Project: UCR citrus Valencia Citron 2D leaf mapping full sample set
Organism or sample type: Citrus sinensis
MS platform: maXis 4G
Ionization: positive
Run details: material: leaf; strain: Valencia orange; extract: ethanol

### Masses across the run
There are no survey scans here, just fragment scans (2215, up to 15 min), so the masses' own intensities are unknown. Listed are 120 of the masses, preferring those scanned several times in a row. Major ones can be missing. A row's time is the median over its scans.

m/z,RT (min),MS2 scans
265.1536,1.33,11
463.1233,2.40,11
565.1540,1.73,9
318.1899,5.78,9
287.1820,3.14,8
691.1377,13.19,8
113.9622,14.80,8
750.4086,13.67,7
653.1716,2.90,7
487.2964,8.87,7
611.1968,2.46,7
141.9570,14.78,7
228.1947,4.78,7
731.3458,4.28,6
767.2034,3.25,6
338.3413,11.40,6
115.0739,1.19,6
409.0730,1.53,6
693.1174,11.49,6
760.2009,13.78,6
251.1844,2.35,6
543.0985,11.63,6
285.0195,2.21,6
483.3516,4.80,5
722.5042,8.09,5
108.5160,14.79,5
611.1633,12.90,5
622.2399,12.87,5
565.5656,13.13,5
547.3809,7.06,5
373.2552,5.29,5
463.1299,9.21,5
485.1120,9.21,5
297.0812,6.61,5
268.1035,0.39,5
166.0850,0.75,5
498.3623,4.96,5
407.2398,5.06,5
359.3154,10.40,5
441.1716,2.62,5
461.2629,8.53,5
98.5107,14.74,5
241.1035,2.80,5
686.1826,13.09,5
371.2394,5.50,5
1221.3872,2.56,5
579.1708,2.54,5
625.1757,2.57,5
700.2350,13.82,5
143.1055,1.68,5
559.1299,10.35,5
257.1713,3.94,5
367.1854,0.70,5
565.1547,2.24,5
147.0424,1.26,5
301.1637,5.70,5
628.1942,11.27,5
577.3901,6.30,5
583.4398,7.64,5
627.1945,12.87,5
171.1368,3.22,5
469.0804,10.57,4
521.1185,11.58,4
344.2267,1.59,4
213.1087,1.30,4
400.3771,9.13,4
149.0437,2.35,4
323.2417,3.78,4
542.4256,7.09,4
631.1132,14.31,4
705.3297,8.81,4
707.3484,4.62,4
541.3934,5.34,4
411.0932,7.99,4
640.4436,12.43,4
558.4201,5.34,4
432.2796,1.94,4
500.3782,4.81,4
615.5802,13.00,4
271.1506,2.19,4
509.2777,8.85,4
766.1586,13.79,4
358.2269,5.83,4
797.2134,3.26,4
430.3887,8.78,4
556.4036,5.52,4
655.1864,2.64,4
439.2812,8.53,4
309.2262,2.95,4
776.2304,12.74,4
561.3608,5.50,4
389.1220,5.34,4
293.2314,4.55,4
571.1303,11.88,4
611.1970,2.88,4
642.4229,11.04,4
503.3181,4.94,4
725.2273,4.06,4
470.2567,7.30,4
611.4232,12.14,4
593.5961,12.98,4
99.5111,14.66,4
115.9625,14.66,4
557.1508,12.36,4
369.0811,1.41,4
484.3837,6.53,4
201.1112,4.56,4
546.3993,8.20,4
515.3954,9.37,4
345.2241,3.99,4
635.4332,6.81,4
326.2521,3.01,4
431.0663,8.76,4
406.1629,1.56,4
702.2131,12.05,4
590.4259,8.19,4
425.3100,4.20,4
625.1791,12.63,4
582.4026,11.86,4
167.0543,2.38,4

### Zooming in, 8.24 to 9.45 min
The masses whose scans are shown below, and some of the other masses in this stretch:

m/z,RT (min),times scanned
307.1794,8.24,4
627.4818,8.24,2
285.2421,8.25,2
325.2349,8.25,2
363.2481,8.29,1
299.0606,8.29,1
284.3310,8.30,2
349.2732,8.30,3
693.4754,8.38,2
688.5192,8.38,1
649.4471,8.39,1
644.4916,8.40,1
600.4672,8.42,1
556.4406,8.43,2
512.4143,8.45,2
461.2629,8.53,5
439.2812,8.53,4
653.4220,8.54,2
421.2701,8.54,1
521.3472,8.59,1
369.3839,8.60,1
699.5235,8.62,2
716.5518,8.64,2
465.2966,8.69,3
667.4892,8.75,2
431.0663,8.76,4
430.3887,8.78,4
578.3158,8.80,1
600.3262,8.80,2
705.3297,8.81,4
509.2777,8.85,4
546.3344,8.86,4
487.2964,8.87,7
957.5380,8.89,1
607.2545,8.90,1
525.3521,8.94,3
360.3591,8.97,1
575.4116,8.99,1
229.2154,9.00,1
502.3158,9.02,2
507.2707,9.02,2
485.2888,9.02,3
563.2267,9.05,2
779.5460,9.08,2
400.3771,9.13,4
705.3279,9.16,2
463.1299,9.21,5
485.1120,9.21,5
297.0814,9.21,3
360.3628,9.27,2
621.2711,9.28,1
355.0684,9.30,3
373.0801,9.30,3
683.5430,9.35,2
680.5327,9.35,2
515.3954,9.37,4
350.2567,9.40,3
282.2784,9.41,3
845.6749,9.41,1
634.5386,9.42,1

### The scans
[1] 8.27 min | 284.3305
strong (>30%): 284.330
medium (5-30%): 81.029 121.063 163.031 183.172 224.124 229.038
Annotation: Ion formula probably C19H42N+.

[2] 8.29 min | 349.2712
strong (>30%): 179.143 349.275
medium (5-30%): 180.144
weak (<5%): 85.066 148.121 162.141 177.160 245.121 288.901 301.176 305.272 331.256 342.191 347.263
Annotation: Ion formula C22H37O3+; adduct and structure open. A better scan would help confirm this. Estimated probability 0.96.
Peak assignments:
- m/z 179.143 C12H19O+
- m/z 349.275 C22H37O3+ precursor
Candidates for C22H36O3 [M+H]+, with the chance of each:
- Anacardic acid, CCCCCCCCCCCCCCCc1cccc(O)c1C(=O)O: 0.06
- CCCC=Cc1oc(CCCCCCCCCCC(=O)O)c(C)c1C: 0.05
- 13-(5-pentylfuran-2-yl)tridec-8-enoic acid, CCCCCc1ccc(CCCCC=CCCCCCCC(=O)O)o1: 0.04
- 12,15-Epoxy-13,14-dimethyleicosa-10,12,14-trienoic acid, CCCCCc1oc(C=CCCCCCCCCC(=O)O)c(C)c1C: 0.03
- none of these: 0.82

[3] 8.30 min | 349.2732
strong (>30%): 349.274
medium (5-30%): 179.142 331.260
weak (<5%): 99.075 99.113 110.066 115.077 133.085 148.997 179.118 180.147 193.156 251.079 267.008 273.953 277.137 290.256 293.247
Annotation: Ion formula C22H37O3+; adduct and structure open. Estimated probability 0.90.
Peak assignments:
- m/z 179.142 C12H19O+
- m/z 293.247 C19H33O2+ (C3H4O lost)
- m/z 331.260 C22H35O2+ (H2O lost)
- m/z 349.274 C22H37O3+ precursor

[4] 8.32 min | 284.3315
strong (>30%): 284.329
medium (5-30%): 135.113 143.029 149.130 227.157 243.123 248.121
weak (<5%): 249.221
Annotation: Ion formula probably C19H42N+.

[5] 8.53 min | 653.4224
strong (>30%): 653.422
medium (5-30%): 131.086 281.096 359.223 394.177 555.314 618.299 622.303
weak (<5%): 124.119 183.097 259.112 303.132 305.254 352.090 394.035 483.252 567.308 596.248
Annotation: Ion formula probably C34H62NaO10+. This ion alone may not settle the call.

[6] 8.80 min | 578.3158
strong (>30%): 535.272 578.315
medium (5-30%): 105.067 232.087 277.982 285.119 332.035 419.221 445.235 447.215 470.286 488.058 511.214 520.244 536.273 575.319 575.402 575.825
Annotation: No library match. No formula scored well.

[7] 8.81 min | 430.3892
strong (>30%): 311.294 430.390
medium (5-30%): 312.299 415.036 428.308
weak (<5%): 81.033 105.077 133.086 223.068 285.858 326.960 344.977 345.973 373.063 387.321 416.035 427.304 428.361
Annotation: Ion formula probably C25H52NO4+. Estimated probability 0.61.
Peak assignments:
- m/z 311.294 C20H39O2+
- m/z 430.390 C25H52NO4+ precursor

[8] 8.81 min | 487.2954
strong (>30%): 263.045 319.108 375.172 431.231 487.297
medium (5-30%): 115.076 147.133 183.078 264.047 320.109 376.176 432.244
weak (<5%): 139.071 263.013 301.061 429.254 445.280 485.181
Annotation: [M+H]+ of C29H43O4P; best candidate, uncertain: CC(C)(C)c1cc2c(c(C(C)(C)C)c1)OP(=O)(O)Oc1c(cc(C(C)(C)C)cc1C(C)(C)C)C2. Estimated probability 0.54. Likely class: Organic phosphoric acids and derivatives.
Peak assignments:
- m/z 183.078 C6H16O4P+
- m/z 263.045 C13H12O4P+
- m/z 319.108 C17H20O4P+
- m/z 375.172 C21H28O4P+
- m/z 429.254 C26H38O3P+ (C3H6O lost)
- m/z 431.231 C25H36O4P+ (C4H8 lost)
- m/z 487.297 C29H44O4P+ precursor
Candidates for C29H43O4P [M+H]+, with the chance of each:
- CC(C)(C)c1cc2c(c(C(C)(C)C)c1)OP(=O)(O)Oc1c(cc(C(C)(C)C)cc1C(C)(C)C)C2: 0.54
- COP1(=O)Oc2c(cc(C(C)(C)C)cc2C(C)(C)C)-c2cc(C(C)(C)C)cc(C(C)(C)C)c2O1: 0.03
- CC(C)(C)c1cc(C(C)(C)C)c2cc1Cc1cc(c(C(C)(C)C)cc1C(C)(C)C)OP(=O)(O)O2: 0.03
- none of these: 0.40

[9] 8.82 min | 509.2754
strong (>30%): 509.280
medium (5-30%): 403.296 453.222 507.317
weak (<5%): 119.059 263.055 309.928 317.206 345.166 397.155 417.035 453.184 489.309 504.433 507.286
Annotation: Comes out with scan 8, and together they fit one molecule, C29H43O4P, as [M+H]+ there and [M+Na]+ here. So this ion is probably C29H43NaO4P+.

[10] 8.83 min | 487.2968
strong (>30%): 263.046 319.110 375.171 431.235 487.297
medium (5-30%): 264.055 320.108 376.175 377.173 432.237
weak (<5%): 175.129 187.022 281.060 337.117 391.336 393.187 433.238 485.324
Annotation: [M+H]+ of C29H43O4P; best candidate, uncertain: CC(C)(C)c1cc2c(c(C(C)(C)C)c1)OP(=O)(O)Oc1c(cc(C(C)(C)C)cc1C(C)(C)C)C2. Estimated probability 0.56. Likely class: Organic phosphoric acids and derivatives.
Peak assignments:
- m/z 263.046 C13H12O4P+
- m/z 319.110 C17H20O4P+
- m/z 375.171 C21H28O4P+
- m/z 431.235 C25H36O4P+ (C4H8 lost)
- m/z 487.297 C29H44O4P+ precursor
Candidates for C29H43O4P [M+H]+, with the chance of each:
- CC(C)(C)c1cc2c(c(C(C)(C)C)c1)OP(=O)(O)Oc1c(cc(C(C)(C)C)cc1C(C)(C)C)C2: 0.56
- COP1(=O)Oc2c(cc(C(C)(C)C)cc2C(C)(C)C)-c2cc(C(C)(C)C)cc(C(C)(C)C)c2O1: 0.03
- CC(C)(C)c1cc(C(C)(C)C)c2cc1Cc1cc(c(C(C)(C)C)cc1C(C)(C)C)OP(=O)(O)O2: 0.03
- none of these: 0.38

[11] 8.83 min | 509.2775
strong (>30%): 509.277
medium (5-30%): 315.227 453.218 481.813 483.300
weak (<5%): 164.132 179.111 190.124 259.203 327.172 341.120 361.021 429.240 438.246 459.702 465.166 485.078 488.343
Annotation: Appears at about the same time as scan 8, and together they fit one molecule, C29H43O4P, as [M+H]+ there and [M+Na]+ here. That would make the ion C29H43NaO4P+.

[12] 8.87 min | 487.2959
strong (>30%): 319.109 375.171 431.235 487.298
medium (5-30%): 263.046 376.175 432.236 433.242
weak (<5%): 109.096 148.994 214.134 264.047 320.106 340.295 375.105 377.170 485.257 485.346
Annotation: [M+H]+ of C29H43O4P; best candidate, uncertain: CC(C)(C)c1cc2c(c(C(C)(C)C)c1)OP(=O)(O)Oc1c(cc(C(C)(C)C)cc1C(C)(C)C)C2. Estimated probability 0.55. Likely class: Organic phosphoric acids and derivatives.
Peak assignments:
- m/z 319.109 C17H20O4P+
- m/z 375.171 C21H28O4P+
- m/z 431.235 C25H36O4P+ (C4H8 lost)
- m/z 487.298 C29H44O4P+ precursor
Candidates for C29H43O4P [M+H]+, with the chance of each:
- CC(C)(C)c1cc2c(c(C(C)(C)C)c1)OP(=O)(O)Oc1c(cc(C(C)(C)C)cc1C(C)(C)C)C2: 0.55
- COP1(=O)Oc2c(cc(C(C)(C)C)cc2C(C)(C)C)-c2cc(C(C)(C)C)cc(C(C)(C)C)c2O1: 0.03
- CC(C)(C)c1cc(C(C)(C)C)c2cc1Cc1cc(c(C(C)(C)C)cc1C(C)(C)C)OP(=O)(O)O2: 0.03
- none of these: 0.39

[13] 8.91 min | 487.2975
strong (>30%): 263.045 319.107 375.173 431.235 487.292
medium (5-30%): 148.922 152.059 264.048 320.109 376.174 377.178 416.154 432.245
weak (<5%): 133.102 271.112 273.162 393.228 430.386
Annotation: [M+H]+ of C29H43O4P; best candidate, uncertain: CC(C)(C)c1cc2c(c(C(C)(C)C)c1)OP(=O)(O)Oc1c(cc(C(C)(C)C)cc1C(C)(C)C)C2. Estimated probability 0.54. Likely class: Organic phosphoric acids and derivatives.
Peak assignments:
- m/z 133.102 C10H13+
- m/z 263.045 C13H12O4P+
- m/z 273.162 C14H26O3P+
- m/z 319.107 C17H20O4P+
- m/z 375.173 C21H28O4P+
- m/z 431.235 C25H36O4P+ (C4H8 lost)
- m/z 487.292 C29H44O4P+ precursor
Candidates for C29H43O4P [M+H]+, with the chance of each:
- CC(C)(C)c1cc2c(c(C(C)(C)C)c1)OP(=O)(O)Oc1c(cc(C(C)(C)C)cc1C(C)(C)C)C2: 0.54
- COP1(=O)Oc2c(cc(C(C)(C)C)cc2C(C)(C)C)-c2cc(C(C)(C)C)cc(C(C)(C)C)c2O1: 0.03
- CC(C)(C)c1cc(C(C)(C)C)c2cc1Cc1cc(c(C(C)(C)C)cc1C(C)(C)C)OP(=O)(O)O2: 0.03
- none of these: 0.40

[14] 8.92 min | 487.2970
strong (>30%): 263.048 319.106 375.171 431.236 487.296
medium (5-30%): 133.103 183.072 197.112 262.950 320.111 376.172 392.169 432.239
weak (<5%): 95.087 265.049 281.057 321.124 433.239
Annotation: Ion C29H44O4P+, likely [M+H]+ of C29H43O4P; structure open. Estimated probability 0.88. Likely class: Organic phosphoric acids and derivatives.
Peak assignments:
- m/z 319.106 C17H20O4P+
- m/z 321.124 C17H22O4P+
- m/z 375.171 C21H28O4P+
- m/z 431.236 C25H36O4P+ (C4H8 lost)
- m/z 487.296 C29H44O4P+ precursor
Candidates for C29H43O4P [M+H]+, with the chance of each:
- CC(C)(C)c1cc2c(c(C(C)(C)C)c1)OP(=O)(O)Oc1c(cc(C(C)(C)C)cc1C(C)(C)C)C2: 0.53
- CC(C)(C)c1ccc2c(C(C)(C)C)c1Cc1c(C(C)(C)C)ccc(c1C(C)(C)C)OP(=O)(O)O2: 0.04
- COP1(=O)Oc2c(cc(C(C)(C)C)cc2C(C)(C)C)-c2cc(C(C)(C)C)cc(C(C)(C)C)c2O1: 0.04
- CC(C)(C)c1cc2c(c(C(C)(C)C)c1)Cc1c(cc(C(C)(C)C)cc1C(C)(C)C)OP(=O)(O)O2: 0.04
- none of these: 0.35

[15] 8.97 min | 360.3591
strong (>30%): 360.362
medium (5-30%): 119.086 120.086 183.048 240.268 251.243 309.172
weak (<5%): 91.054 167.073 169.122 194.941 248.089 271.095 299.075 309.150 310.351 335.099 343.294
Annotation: Ion formula probably C25H46N+. A better scan would help confirm this.

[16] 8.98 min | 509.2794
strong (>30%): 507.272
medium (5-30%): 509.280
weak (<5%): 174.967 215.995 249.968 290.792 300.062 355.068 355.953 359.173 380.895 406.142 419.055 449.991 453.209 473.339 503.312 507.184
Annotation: Appears at about the same time as scan 8, and the two masses fit one molecule, C29H43O4P, as [M+H]+ there and [M+Na]+ here. That would make the ion C29H43NaO4P+.

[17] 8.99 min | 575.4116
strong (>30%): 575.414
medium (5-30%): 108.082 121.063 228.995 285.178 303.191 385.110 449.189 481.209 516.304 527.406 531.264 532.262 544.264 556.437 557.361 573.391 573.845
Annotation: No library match. No formula scored well. Precursor loses CH4S to 527.406.

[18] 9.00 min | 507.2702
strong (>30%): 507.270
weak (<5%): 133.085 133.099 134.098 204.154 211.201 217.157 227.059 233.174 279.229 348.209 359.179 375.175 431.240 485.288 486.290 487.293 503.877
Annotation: Ion formula probably C29H40NaO6+. This ion alone may not settle the call. Estimated probability 0.71.
Peak assignments:
- m/z 233.174 C12H25O4+
- m/z 359.179 C19H28NaO5+
- m/z 375.175 C19H28NaO6+
- m/z 507.270 C29H40NaO6+ precursor

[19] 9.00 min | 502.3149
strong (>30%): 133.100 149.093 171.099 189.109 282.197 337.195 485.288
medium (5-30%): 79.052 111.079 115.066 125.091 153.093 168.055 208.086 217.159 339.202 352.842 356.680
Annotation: Ion formula probably C29H44NO6+. This ion alone may not settle the call. Some main peaks are unassigned, so the spectrum may be mixed.

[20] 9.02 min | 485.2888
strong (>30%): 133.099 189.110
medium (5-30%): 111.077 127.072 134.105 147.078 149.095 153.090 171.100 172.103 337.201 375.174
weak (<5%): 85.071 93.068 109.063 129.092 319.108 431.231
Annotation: Ion formula C29H41O6+; adduct and structure open. Some main peaks are unassigned, so the spectrum may be mixed.

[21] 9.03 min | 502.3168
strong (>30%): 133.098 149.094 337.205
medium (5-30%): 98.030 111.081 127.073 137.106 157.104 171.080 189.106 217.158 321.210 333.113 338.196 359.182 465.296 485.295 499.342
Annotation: Ion formula probably C29H44NO6+. Some main peaks are unassigned, so the spectrum may be mixed.

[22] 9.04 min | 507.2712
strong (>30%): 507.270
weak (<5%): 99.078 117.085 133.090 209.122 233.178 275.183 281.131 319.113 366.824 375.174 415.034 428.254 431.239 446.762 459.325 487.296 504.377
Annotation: Ion formula probably C29H40NaO6+. This ion alone may not settle the call.

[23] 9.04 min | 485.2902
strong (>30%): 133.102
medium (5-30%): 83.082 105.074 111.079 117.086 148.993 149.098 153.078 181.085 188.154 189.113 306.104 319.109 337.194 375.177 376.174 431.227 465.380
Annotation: Ion formula probably C29H41O6+.

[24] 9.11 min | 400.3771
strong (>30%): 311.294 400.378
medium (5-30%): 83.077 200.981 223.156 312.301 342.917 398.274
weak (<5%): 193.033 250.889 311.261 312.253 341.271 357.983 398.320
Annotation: Ion formula probably C24H50NO3+. Estimated probability 0.76.
Peak assignments:
- m/z 311.294 C20H39O2+ (C4H11NO lost)
- m/z 400.378 C24H50NO3+ precursor
Candidates, with the chance of each:
- Lauric anhydride, CCCCCCCCCCCC(=O)OC(=O)CCCCCCCCCCC as [M+NH4]+: 0.19
- 2-hydroxyethyl-dimethyl-(2-octadecanoyloxyethyl)azanium, CCCCCCCCCCCCCCCCCC(=O)OCC[N+](C)(C)CCO as [M]+: 0.04
- none of these: 0.77

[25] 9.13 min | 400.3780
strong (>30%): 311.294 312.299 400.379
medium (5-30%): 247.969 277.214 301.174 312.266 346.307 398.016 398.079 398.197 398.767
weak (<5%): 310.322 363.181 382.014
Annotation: Ion formula probably C24H50NO3+. Estimated probability 0.79.
Peak assignments:
- m/z 311.294 C20H39O2+ (C4H11NO lost)
- m/z 400.379 C24H50NO3+ precursor

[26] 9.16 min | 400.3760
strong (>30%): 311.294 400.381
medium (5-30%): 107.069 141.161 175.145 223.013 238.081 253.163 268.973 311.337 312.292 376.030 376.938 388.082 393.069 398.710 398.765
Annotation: Ion formula probably C24H50NO3+. A better scan would help confirm this.

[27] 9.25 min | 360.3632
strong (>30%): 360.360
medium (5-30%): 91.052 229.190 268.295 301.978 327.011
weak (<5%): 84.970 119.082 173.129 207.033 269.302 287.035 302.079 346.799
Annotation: Ion formula C25H46N+; adduct and structure open.

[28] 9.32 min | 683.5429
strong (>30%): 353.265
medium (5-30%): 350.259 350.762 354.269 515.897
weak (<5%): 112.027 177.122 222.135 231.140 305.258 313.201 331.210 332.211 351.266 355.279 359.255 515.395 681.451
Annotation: Ion formula C38H76NaO8+; adduct and structure open. Estimated probability 0.99.
Peak assignments:
- m/z 515.395 C29H55O7+

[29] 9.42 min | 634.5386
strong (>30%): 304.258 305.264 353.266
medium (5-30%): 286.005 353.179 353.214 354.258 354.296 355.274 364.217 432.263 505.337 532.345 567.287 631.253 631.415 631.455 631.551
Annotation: Ion formula probably C39H72NO5+. Estimated probability 0.86.
Peak assignments:
- m/z 353.266 C21H37O4+

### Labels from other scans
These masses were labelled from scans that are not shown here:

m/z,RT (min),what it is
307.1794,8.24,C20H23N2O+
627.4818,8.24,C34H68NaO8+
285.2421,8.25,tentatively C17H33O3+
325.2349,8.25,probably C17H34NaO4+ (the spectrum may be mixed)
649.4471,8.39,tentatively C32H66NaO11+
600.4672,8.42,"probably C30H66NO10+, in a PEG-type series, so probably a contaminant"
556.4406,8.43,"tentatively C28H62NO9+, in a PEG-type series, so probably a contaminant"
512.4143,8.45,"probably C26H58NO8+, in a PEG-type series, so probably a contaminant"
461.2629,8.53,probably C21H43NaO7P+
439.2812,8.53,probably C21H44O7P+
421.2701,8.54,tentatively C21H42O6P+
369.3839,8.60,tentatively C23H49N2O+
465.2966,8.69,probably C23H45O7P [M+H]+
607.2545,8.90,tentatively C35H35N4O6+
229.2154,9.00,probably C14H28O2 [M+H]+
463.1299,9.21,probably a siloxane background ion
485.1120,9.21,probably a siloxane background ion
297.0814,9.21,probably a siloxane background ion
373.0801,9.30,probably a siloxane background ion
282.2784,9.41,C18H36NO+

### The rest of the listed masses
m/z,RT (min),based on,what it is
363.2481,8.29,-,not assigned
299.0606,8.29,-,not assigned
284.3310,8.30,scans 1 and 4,tentatively C19H42N+
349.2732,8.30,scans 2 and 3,probably C22H37O3+
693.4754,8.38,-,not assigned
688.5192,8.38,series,"probably a PEG-type polymer or detergent, in a series 44.026 Da apart in neutral mass"
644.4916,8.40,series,"probably a PEG-type polymer or detergent, in a series 44.026 Da apart in neutral mass"
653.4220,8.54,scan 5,tentatively C34H62NaO10+
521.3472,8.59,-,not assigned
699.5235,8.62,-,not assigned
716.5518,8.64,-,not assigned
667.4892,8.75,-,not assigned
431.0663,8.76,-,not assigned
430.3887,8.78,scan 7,tentatively C25H52NO4+
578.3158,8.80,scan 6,not assigned
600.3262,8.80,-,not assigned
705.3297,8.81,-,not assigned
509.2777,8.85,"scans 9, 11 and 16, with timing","probably [M+Na]+ of the molecule that gives 487.2964 (C29H43O4P), usually a lab contaminant"
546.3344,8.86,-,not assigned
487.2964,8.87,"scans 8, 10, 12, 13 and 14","tentatively CC(C)(C)c1cc2c(c(C(C)(C)C)c1)OP(=O)(O)Oc1c(cc(C(C)(C)C)cc1C(C)(C)C)C2, C29H43O4P [M+H]+, usually a lab contaminant"
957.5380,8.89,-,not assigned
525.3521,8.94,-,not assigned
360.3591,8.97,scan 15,tentatively C25H46N+
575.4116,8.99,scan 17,not assigned
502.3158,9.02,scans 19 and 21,tentatively C29H44NO6+ (the spectrum may be mixed)
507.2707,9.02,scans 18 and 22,tentatively C29H40NaO6+
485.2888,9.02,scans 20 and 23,probably C29H41O6+ (the spectrum may be mixed)
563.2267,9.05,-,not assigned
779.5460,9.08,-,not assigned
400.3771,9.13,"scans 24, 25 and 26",tentatively C24H50NO3+
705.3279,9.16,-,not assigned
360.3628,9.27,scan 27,probably C25H46N+
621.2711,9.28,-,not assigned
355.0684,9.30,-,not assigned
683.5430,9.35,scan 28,C38H76NaO8+
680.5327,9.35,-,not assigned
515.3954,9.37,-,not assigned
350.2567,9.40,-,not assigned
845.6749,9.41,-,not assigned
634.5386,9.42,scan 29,tentatively C39H72NO5+

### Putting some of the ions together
- At 8.87 min, 2 masses probably come from one molecule, tentatively CC(C)(C)c1cc2c(c(C(C)(C)C)c1)OP(=O)(O)Oc1c(cc(C(C)(C)C)cc1C(C)(C)C)C2 (C29H43O4P), usually a lab contaminant: 487.2964 [M+H]+ and 509.2777 [M+Na]+.